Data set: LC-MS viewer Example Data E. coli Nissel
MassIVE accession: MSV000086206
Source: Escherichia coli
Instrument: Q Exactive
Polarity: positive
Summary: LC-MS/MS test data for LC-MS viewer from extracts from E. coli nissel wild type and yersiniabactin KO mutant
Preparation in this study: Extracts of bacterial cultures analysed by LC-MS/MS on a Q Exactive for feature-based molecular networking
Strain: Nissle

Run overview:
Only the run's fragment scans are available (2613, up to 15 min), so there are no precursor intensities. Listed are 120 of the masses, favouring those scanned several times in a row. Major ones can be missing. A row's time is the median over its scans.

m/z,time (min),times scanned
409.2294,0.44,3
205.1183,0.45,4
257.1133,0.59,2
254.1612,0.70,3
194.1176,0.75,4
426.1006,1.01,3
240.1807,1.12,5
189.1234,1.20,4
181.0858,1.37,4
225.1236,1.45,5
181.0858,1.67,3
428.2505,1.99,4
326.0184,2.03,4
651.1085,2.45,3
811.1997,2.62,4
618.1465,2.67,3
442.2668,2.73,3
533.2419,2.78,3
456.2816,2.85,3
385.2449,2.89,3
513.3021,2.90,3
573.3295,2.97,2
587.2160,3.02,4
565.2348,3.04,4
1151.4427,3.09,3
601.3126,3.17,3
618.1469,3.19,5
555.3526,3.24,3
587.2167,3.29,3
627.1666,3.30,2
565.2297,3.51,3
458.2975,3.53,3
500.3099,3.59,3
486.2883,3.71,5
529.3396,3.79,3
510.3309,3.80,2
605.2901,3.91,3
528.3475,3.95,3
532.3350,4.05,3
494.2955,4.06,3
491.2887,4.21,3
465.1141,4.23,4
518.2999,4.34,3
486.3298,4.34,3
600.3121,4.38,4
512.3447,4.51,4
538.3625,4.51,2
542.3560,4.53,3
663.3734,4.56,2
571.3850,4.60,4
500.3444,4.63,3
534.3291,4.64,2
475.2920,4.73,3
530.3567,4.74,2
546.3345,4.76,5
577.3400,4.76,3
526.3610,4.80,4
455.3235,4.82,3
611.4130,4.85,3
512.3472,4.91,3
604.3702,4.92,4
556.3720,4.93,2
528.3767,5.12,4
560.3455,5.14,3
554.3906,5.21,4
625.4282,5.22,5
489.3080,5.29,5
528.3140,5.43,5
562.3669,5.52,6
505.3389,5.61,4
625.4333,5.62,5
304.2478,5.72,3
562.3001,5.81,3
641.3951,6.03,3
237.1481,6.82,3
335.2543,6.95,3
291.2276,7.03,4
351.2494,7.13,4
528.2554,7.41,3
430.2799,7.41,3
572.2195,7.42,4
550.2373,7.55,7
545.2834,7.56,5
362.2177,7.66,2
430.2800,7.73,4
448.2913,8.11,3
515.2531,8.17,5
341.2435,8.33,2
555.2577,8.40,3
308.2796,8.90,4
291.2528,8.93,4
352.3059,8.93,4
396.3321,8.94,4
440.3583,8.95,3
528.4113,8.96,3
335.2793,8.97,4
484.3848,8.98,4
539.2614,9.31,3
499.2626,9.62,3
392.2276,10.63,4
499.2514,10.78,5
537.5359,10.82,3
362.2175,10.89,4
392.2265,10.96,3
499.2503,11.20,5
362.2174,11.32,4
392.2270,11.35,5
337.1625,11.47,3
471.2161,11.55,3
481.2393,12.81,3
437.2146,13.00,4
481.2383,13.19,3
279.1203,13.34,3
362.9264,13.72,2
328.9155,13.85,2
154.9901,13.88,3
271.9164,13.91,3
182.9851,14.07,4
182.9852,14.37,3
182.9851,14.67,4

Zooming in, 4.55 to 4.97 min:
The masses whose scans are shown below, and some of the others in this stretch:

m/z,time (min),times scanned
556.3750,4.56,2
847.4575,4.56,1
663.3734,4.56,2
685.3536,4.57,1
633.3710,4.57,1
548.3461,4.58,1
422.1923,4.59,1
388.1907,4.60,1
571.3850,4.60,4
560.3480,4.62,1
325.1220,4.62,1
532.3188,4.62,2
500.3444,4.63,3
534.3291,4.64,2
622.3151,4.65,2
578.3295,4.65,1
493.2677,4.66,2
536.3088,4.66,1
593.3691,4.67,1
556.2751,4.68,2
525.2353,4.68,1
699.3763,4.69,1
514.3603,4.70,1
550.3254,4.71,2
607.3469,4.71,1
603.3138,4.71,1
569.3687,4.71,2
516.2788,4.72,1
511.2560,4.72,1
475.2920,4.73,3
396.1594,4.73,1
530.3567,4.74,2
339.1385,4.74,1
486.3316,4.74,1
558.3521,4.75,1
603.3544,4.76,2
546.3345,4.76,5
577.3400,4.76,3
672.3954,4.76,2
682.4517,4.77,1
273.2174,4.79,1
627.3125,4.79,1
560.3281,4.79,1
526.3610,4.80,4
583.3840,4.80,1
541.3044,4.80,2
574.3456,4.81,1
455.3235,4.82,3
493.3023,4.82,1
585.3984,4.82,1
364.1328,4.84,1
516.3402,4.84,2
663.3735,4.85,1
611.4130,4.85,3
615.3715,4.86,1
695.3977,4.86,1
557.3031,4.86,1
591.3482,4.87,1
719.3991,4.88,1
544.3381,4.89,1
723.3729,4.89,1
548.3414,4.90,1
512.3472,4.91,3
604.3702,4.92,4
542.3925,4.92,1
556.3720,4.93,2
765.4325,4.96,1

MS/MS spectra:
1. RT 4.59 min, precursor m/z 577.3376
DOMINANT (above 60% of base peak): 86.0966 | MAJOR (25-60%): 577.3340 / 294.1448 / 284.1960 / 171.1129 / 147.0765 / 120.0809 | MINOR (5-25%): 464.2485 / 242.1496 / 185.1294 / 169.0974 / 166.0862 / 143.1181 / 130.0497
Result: By mass alone: 171.1129 C8H15N2O2+, 169.0974 C8H13N2O2+, 166.0862 C9H12NO2+, 147.0765 C5H11N2O3+, 143.1181 C7H15N2O+, 130.0497 C5H8NO3+, 120.0809 C8H10N+, 86.0966 C5H12N+. Often a marker: 120.0809 (phenylalanine immonium), 86.0966 (leucine or isoleucine immonium); isomers are possible.

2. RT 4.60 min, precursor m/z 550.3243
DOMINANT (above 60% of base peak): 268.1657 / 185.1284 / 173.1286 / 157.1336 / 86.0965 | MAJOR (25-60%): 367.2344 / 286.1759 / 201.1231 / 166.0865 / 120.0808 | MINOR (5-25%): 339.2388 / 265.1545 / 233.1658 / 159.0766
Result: C27H44N5O7+; most likely C27H43N5O7 as [M+H]+. No structure assigned. Estimated probability 0.76.
Structure candidates for C27H43N5O7 [M+H]+, most likely first: CCC(C)C(N)C(=O)NC(C)C(=O)NC(CO)C(=O)NC(C(=O)NC(Cc1ccccc1)C(=O)O)C(C)CC (in silico), p=0.04 | CC(C)CC(N)C(=O)NC(C)C(=O)NC(CO)C(=O)NC(CC(C)C)C(=O)NC(Cc1ccccc1)C(=O)O (in silico), p=0.04 | CCC(C)C(NC(=O)C(C)NC(=O)C(CC(C)C)NC(=O)C(N)CO)C(=O)NC(Cc1ccccc1)C(=O)O (in silico), p=0.03 | other, p=0.89
Peaks: 367.2344 C18H31N4O4+ | 286.1759 C13H24N3O4+ | 268.1657 C13H22N3O3+ | 265.1545 C14H21N2O3+ | 233.1658 C14H21N2O+ | 201.1231 C9H17N2O3+ | 185.1284 C9H17N2O2+ | 173.1286 C8H17N2O2+ | 166.0865 C9H12NO2+ | 159.0766 C6H11N2O3+ | 157.1336 C8H17N2O+ | 120.0808 C8H10N+ | 86.0965 C5H12N+

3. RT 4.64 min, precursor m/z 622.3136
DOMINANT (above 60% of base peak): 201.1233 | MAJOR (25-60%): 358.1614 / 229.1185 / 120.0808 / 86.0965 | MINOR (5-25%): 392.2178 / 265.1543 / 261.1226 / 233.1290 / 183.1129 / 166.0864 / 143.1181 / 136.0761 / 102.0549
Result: By mass alone: 166.0864 C9H12NO2+, 143.1181 C7H15N2O+, 136.0761 C8H10NO+, 120.0808 C8H10N+, 102.0549 C4H8NO2+, 86.0965 C5H12N+. Often a marker: 120.0808 (phenylalanine immonium), 86.0965 (leucine or isoleucine immonium); isomers are possible.

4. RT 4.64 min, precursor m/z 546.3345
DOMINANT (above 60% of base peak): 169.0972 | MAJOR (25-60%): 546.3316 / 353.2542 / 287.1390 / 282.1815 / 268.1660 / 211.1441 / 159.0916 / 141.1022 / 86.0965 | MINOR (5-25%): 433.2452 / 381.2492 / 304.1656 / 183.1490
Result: By mass alone: 169.0972 C8H13N2O2+, 159.0916 C10H11N2+, 141.1022 C7H13N2O+, 86.0965 C5H12N+. Often a marker: 159.0916 (tryptophan immonium), 86.0965 (leucine or isoleucine immonium); isomers are possible.

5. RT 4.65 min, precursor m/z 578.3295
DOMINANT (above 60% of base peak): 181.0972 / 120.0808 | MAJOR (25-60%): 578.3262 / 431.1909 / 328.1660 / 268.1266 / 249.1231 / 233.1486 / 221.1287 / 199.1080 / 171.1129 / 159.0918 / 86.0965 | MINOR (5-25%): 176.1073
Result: By mass alone: 171.1129 C8H15N2O2+, 159.0918 C10H11N2+, 120.0808 C8H10N+, 86.0965 C5H12N+. Often a marker: 159.0918 (tryptophan immonium), 120.0808 (phenylalanine immonium), 86.0965 (leucine or isoleucine immonium); isomers are possible.

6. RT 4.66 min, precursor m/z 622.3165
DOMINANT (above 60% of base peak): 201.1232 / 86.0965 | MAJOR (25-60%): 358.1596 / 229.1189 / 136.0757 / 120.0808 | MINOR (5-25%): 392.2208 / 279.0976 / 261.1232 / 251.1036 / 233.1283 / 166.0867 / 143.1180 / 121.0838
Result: By mass alone: 166.0867 C9H12NO2+, 143.1180 C7H15N2O+, 136.0757 C8H10NO+, 120.0808 C8H10N+, 86.0965 C5H12N+. Often a marker: 136.0757 (tyrosine immonium), 120.0808 (phenylalanine immonium), 86.0965 (leucine or isoleucine immonium); isomers are possible.

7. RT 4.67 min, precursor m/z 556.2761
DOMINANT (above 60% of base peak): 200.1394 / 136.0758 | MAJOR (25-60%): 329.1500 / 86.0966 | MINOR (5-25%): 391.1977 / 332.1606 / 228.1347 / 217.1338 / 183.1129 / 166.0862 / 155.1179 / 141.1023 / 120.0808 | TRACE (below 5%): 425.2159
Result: By mass alone: 166.0862 C9H12NO2+, 155.1179 C8H15N2O+, 141.1023 C7H13N2O+, 136.0758 C8H10NO+, 120.0808 C8H10N+, 86.0966 C5H12N+. Often a marker: 136.0758 (tyrosine immonium), 86.0966 (leucine or isoleucine immonium); isomers are possible.

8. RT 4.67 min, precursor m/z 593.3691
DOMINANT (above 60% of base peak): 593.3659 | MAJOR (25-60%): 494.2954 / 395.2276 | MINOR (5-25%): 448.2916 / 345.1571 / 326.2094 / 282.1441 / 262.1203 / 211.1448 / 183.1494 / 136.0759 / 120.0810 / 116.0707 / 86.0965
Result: By mass alone: 136.0759 C8H10NO+, 120.0810 C8H10N+, 116.0707 C5H10NO2+, 86.0965 C5H12N+. Often a marker: 136.0759 (tyrosine immonium), 120.0810 (phenylalanine immonium), 86.0965 (leucine or isoleucine immonium); isomers are possible.

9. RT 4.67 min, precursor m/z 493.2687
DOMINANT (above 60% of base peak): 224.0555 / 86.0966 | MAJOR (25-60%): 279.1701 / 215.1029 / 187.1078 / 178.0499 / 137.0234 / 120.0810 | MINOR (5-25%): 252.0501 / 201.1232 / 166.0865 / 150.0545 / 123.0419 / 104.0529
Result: By mass alone: 166.0865 C9H12NO2+, 150.0545 C8H8NO2+, 120.0810 C8H10N+, 86.0966 C5H12N+. Often a marker: 120.0810 (phenylalanine immonium), 86.0966 (leucine or isoleucine immonium); isomers are possible.

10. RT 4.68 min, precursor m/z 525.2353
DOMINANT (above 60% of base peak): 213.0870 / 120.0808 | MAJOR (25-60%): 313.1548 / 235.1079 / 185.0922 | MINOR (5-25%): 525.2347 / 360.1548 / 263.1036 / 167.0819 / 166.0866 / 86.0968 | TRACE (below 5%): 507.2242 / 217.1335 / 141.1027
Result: Tentative composition C27H33N4O7+. Estimated probability 0.51.
Peaks: 525.2347 precursor | 507.2242 C27H31N4O6+ (H2O lost) | 360.1548 C18H22N3O5+ | 313.1548 C18H21N2O3+ | 263.1036 C13H15N2O4+ | 235.1079 C12H15N2O3+ | 217.1335 C13H17N2O+ | 213.0870 C9H13N2O4+ | 185.0922 C8H13N2O3+ | 167.0819 C8H11N2O2+ | 166.0866 C9H12NO2+ | 141.1027 C7H13N2O+ | 120.0808 C8H10N+ | 86.0968 C5H12N+

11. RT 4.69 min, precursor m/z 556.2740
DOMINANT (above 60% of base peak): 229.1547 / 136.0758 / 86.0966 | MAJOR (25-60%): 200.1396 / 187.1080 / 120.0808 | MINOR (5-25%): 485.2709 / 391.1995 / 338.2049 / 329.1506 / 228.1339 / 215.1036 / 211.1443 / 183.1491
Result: By mass alone: 136.0758 C8H10NO+, 120.0808 C8H10N+, 86.0966 C5H12N+. Often a marker: 136.0758 (tyrosine immonium), 120.0808 (phenylalanine immonium), 86.0966 (leucine or isoleucine immonium); isomers are possible.

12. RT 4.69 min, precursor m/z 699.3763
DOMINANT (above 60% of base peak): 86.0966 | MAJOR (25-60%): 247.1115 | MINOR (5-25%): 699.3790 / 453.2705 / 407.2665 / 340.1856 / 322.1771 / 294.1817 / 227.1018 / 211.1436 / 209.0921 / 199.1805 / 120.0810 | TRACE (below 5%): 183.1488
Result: By mass alone: 120.0810 C8H10N+, 86.0966 C5H12N+. Often a marker: 86.0966 (leucine or isoleucine immonium); isomers are possible.

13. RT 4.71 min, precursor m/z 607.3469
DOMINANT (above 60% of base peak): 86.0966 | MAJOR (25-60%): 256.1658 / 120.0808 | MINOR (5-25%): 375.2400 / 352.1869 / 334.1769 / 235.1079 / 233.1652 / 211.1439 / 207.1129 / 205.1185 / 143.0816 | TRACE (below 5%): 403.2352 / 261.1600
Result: C29H47N6O8+; most likely C29H46N6O8 as [M+H]+. No structure assigned. Estimated probability 0.83. Likely class: Polypeptides.
Peaks: 375.2400 C20H31N4O3+ | 352.1869 C17H26N3O5+ | 334.1769 C17H24N3O4+ | 261.1600 C15H21N2O2+ | 256.1658 C12H22N3O3+ | 235.1079 C12H15N2O3+ | 233.1652 C14H21N2O+ | 211.1439 C11H19N2O2+ | 207.1129 C11H15N2O2+ | 205.1185 C8H17N2O4+ | 143.0816 C6H11N2O2+ | 120.0808 C8H10N+ | 86.0966 C5H12N+

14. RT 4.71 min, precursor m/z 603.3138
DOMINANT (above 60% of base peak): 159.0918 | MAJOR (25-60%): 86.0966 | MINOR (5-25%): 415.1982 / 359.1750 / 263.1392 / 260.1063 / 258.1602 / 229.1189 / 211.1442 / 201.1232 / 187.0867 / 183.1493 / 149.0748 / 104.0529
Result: Tentative composition C29H43N6O8+. Estimated probability 0.58.
Peaks: 415.1982 C21H27N4O5+ | 263.1392 C14H19N2O3+ | 260.1063 C18H14NO+ | 258.1602 C15H20N3O+ | 211.1442 C11H19N2O2+ | 201.1232 C9H17N2O3+ | 187.0867 C11H11N2O+ | 183.1493 C10H19N2O+ | 159.0918 C10H11N2+ | 86.0966 C5H12N+

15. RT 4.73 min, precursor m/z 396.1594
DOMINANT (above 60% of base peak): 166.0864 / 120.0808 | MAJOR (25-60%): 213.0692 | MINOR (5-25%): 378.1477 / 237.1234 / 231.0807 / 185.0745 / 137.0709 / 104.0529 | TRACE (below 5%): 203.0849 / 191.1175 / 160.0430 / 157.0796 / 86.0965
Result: Precursor loses H2O to 378.1477. By mass alone: 166.0864 C9H12NO2+, 137.0709 C7H9N2O+, 120.0808 C8H10N+. Often a marker: 120.0808 (phenylalanine immonium); isomers are possible. Tentative formulas, best first: C18H26N3O5S+ 0.45.

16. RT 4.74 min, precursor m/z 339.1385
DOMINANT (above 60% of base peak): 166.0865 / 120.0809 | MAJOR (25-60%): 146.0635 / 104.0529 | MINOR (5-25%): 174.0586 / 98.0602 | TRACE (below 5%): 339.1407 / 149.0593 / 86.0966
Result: [M+H]+ of C16H22N2O4S; probably N-acetyl-methionyl-phenylalanine, CSCCC(NC(C)=O)C(=O)NC(Cc1ccccc1)C(=O)O or a near isomer. Estimated probability 0.78. Likely class: Carboxylic acids and derivatives.
Peaks: 339.1407 precursor | 174.0586 C7H12NO2S+ | 166.0865 C9H12NO2+ | 146.0635 C6H12NOS+ | 120.0809 C8H10N+ | 104.0529 C4H10NS+ | 98.0602 C5H8NO+ | 86.0966 C5H12N+

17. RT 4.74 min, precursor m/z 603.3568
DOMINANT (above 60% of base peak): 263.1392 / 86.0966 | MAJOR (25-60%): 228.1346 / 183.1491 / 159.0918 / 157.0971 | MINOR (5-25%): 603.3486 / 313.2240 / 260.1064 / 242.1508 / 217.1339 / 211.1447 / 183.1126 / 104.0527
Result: By mass alone: 159.0918 C10H11N2+, 157.0971 C7H13N2O2+, 86.0966 C5H12N+. Often a marker: 159.0918 (tryptophan immonium), 86.0966 (leucine or isoleucine immonium); isomers are possible.

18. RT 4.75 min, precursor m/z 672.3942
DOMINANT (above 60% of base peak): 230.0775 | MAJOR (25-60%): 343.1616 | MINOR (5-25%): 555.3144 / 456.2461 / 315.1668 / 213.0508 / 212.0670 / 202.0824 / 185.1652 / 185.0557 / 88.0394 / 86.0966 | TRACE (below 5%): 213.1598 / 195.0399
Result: By mass alone: 88.0394 C3H6NO2+, 86.0966 C5H12N+. Often a marker: 86.0966 (leucine or isoleucine immonium); isomers are possible.

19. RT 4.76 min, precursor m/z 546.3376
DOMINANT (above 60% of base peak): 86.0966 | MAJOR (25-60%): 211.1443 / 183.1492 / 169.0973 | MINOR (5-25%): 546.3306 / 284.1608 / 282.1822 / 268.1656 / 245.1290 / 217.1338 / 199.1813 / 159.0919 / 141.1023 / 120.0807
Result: By mass alone: 169.0973 C8H13N2O2+, 159.0919 C10H11N2+, 141.1023 C7H13N2O+, 120.0807 C8H10N+, 86.0966 C5H12N+. Often a marker: 159.0919 (tryptophan immonium), 86.0966 (leucine or isoleucine immonium); isomers are possible.

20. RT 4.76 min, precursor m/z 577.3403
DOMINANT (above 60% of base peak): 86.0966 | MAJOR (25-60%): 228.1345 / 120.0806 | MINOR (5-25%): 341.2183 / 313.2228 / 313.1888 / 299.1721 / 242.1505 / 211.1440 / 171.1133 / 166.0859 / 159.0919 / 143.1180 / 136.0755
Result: By mass alone: 171.1133 C8H15N2O2+, 159.0919 C10H11N2+, 143.1180 C7H15N2O+, 136.0755 C8H10NO+, 120.0806 C8H10N+, 86.0966 C5H12N+. Often a marker: 159.0919 (tryptophan immonium), 120.0806 (phenylalanine immonium), 86.0966 (leucine or isoleucine immonium); isomers are possible.

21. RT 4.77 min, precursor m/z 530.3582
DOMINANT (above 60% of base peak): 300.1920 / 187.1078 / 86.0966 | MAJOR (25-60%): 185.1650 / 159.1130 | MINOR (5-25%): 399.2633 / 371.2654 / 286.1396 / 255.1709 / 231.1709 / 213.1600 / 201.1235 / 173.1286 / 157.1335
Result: By mass alone: 173.1286 C8H17N2O2+, 159.1130 C7H15N2O2+, 157.1335 C8H17N2O+, 86.0966 C5H12N+. Often a marker: 86.0966 (leucine or isoleucine immonium); isomers are possible. Tentative formulas, best first: C30H48N3O5+ 0.12.

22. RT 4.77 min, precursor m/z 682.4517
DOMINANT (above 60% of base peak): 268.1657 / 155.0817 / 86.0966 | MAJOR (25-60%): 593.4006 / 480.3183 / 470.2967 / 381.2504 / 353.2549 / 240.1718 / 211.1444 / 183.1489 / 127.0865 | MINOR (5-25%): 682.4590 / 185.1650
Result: By mass alone: 155.0817 C7H11N2O2+, 127.0865 C6H11N2O+, 86.0966 C5H12N+. Often a marker: 86.0966 (leucine or isoleucine immonium); isomers are possible.

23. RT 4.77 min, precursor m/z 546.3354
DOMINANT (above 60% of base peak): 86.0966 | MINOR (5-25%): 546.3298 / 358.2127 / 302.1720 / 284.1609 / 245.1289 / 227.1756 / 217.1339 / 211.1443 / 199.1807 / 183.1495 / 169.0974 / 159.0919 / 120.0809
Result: By mass alone: 169.0974 C8H13N2O2+, 159.0919 C10H11N2+, 120.0809 C8H10N+, 86.0966 C5H12N+. Often a marker: 86.0966 (leucine or isoleucine immonium); isomers are possible.

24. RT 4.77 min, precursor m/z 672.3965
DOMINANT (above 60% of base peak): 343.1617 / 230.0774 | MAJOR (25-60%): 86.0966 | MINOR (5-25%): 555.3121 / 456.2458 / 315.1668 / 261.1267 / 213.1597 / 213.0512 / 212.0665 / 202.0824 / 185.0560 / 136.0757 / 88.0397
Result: By mass alone: 136.0757 C8H10NO+, 88.0397 C3H6NO2+, 86.0966 C5H12N+. Often a marker: 86.0966 (leucine or isoleucine immonium); isomers are possible.

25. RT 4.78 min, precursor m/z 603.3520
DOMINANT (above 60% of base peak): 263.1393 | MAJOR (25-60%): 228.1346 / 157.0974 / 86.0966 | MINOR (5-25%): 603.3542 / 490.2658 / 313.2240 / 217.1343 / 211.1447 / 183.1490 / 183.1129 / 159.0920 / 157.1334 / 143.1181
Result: By mass alone: 159.0920 C10H11N2+, 157.1334 C8H17N2O+, 157.0974 C7H13N2O2+, 143.1181 C7H15N2O+, 86.0966 C5H12N+. Often a marker: 86.0966 (leucine or isoleucine immonium); isomers are possible.

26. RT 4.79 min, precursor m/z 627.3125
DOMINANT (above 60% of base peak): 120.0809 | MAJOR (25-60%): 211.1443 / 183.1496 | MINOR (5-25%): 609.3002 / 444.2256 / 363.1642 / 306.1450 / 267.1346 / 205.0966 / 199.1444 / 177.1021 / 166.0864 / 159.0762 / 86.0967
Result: By mass alone: 166.0864 C9H12NO2+, 159.0762 C6H11N2O3+, 120.0809 C8H10N+, 86.0967 C5H12N+. Often a marker: 120.0809 (phenylalanine immonium); isomers are possible.

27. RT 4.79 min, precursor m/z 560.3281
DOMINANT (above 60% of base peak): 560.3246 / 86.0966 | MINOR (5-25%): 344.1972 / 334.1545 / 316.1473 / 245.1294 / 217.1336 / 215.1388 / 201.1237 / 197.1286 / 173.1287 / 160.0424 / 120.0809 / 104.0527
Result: By mass alone: 173.1287 C8H17N2O2+, 120.0809 C8H10N+, 86.0966 C5H12N+. Often a marker: 120.0809 (phenylalanine immonium), 86.0966 (leucine or isoleucine immonium); isomers are possible.

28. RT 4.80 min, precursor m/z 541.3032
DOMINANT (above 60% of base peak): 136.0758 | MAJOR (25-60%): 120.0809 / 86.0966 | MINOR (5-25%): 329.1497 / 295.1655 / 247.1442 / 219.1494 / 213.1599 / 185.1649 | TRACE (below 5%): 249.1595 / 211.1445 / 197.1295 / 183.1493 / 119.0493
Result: By mass alone: 136.0758 C8H10NO+, 120.0809 C8H10N+, 86.0966 C5H12N+. Often a marker: 136.0758 (tyrosine immonium), 120.0809 (phenylalanine immonium), 86.0966 (leucine or isoleucine immonium); isomers are possible.

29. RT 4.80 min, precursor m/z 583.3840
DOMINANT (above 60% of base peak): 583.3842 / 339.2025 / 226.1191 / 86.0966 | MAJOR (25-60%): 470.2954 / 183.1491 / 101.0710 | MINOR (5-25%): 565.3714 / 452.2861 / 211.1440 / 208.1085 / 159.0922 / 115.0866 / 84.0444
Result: By mass alone: 159.0922 C10H11N2+, 115.0866 C5H11N2O+, 101.0710 C4H9N2O+, 86.0966 C5H12N+, 84.0444 C4H6NO+. Often a marker: 159.0922 (tryptophan immonium), 86.0966 (leucine or isoleucine immonium), 84.0444 (glutamate or glutamine fragment); isomers are possible.

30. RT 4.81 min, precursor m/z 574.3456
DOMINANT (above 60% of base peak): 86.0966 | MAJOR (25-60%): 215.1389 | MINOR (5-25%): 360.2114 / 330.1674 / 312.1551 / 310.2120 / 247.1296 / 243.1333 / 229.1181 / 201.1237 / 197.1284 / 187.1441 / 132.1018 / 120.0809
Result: By mass alone: 132.1018 C6H14NO2+, 120.0809 C8H10N+, 86.0966 C5H12N+. Often a marker: 86.0966 (leucine or isoleucine immonium); isomers are possible.

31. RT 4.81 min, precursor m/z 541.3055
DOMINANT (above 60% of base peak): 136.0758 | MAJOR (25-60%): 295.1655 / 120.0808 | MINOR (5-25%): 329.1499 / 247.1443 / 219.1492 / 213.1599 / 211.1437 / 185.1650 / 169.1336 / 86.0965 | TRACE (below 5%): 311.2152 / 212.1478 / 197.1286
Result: Tentative formulas, best first: C26H45N4O6S+ 0.52. The first would be C26H44N4O6S as [M+H]+. Assuming C26H45N4O6S+: assigned ions: 329.1499 C10H25N4O6S+, 311.2152 C17H31N2OS+, 295.1655 C15H23N2O4+, 247.1443 C14H19N2O2+, 219.1492 C13H19N2O+, 213.1599 C11H21N2O2+, 212.1478 C12H22NS+, 211.1437 C11H19N2O2+, 197.1286 C10H17N2O2+, 185.1650 C10H21N2O+, 169.1336 C9H17N2O+, 136.0758 C8H10NO+, 120.0808 C8H10N+, 86.0965 C5H12N+.

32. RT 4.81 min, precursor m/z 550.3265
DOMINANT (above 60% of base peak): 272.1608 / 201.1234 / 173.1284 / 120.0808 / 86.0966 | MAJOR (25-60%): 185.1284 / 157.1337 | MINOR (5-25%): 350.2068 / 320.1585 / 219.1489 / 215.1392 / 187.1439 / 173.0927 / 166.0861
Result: By mass alone: 173.1284 C8H17N2O2+, 157.1337 C8H17N2O+, 120.0808 C8H10N+, 86.0966 C5H12N+. Often a marker: 120.0808 (phenylalanine immonium), 86.0966 (leucine or isoleucine immonium); isomers are possible.

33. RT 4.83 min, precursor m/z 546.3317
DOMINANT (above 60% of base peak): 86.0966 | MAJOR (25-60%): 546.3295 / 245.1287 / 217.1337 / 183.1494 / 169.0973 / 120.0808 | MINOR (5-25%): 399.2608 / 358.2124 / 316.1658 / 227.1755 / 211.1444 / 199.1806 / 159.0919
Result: By mass alone: 169.0973 C8H13N2O2+, 159.0919 C10H11N2+, 120.0808 C8H10N+, 86.0966 C5H12N+. Often a marker: 159.0919 (tryptophan immonium), 120.0808 (phenylalanine immonium), 86.0966 (leucine or isoleucine immonium); isomers are possible.

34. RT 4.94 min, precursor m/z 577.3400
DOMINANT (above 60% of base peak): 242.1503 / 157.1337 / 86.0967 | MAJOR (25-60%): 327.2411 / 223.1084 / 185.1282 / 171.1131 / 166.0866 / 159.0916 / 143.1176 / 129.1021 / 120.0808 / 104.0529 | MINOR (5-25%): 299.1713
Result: By mass alone: 171.1131 C8H15N2O2+, 166.0866 C9H12NO2+, 159.0916 C10H11N2+, 157.1337 C8H17N2O+, 143.1176 C7H15N2O+, 129.1021 C6H13N2O+, 120.0808 C8H10N+, 86.0967 C5H12N+. Often a marker: 159.0916 (tryptophan immonium), 120.0808 (phenylalanine immonium), 86.0967 (leucine or isoleucine immonium); isomers are possible.

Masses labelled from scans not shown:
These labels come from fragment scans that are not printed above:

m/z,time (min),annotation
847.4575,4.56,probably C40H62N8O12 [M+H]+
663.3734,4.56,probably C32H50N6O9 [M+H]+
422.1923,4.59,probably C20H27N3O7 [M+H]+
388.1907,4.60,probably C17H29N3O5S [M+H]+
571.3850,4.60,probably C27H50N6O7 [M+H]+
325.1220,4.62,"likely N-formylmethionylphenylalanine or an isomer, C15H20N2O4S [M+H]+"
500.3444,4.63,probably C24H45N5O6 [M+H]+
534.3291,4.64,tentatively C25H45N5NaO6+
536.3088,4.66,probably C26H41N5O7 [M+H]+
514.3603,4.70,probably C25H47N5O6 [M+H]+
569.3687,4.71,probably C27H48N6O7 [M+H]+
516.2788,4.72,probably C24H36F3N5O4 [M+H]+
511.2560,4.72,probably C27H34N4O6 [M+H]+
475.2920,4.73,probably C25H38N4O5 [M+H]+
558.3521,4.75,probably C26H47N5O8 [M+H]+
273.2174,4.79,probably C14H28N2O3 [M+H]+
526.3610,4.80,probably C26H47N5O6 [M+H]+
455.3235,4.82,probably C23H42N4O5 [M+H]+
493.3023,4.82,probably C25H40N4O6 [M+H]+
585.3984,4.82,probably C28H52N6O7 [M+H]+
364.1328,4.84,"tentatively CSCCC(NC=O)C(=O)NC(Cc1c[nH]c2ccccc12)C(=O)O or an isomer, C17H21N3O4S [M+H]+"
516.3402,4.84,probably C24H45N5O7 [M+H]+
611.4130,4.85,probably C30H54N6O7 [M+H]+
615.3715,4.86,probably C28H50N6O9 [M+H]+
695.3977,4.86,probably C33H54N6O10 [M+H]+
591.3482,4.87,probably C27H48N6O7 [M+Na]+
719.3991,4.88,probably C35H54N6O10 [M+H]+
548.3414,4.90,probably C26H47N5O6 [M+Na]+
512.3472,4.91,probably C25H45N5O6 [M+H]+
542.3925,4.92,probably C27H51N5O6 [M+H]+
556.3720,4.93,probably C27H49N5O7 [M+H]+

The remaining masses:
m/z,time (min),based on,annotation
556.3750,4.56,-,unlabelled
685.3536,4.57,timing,probably [M+Na]+ of the molecule that gives 663.3734 (C32H50N6O9)
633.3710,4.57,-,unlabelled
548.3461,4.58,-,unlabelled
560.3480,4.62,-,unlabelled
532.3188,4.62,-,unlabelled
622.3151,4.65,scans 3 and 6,unlabelled
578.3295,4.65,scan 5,unlabelled
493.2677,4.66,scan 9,unlabelled
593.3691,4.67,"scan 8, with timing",probably [M+Na]+ of the molecule that gives 571.3850 (C27H50N6O7)
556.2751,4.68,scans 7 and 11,unlabelled
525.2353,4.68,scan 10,tentatively C27H33N4O7+
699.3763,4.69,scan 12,unlabelled
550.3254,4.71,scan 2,probably C27H43N5O7 [M+H]+
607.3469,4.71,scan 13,probably C29H46N6O8 [M+H]+
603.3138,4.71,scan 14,tentatively C29H43N6O8+
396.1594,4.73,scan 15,unlabelled
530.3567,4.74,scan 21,unlabelled
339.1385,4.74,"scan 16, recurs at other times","likely N-acetyl-methionyl-phenylalanine or an isomer, C16H22N2O4S [M+H]+ (perhaps background, or a peak's tail)"
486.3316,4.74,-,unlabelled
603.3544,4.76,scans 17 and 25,unlabelled
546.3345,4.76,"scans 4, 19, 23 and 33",unlabelled
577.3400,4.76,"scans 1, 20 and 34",unlabelled
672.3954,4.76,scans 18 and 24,unlabelled
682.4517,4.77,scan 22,unlabelled
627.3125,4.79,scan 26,unlabelled
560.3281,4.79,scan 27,unlabelled
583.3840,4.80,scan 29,unlabelled
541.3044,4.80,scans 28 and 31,unlabelled
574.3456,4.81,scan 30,unlabelled
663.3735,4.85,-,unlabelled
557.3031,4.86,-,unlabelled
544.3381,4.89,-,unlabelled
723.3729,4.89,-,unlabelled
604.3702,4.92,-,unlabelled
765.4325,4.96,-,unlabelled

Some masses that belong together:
- At 4.56 min, 2 masses probably come from one molecule, C32H50N6O9: 663.3734 [M+H]+ and 685.3536 [M+Na]+.
- At 4.60 min, 2 masses probably come from one molecule, C27H50N6O7: 571.3850 [M+H]+ and 593.3691 [M+Na]+.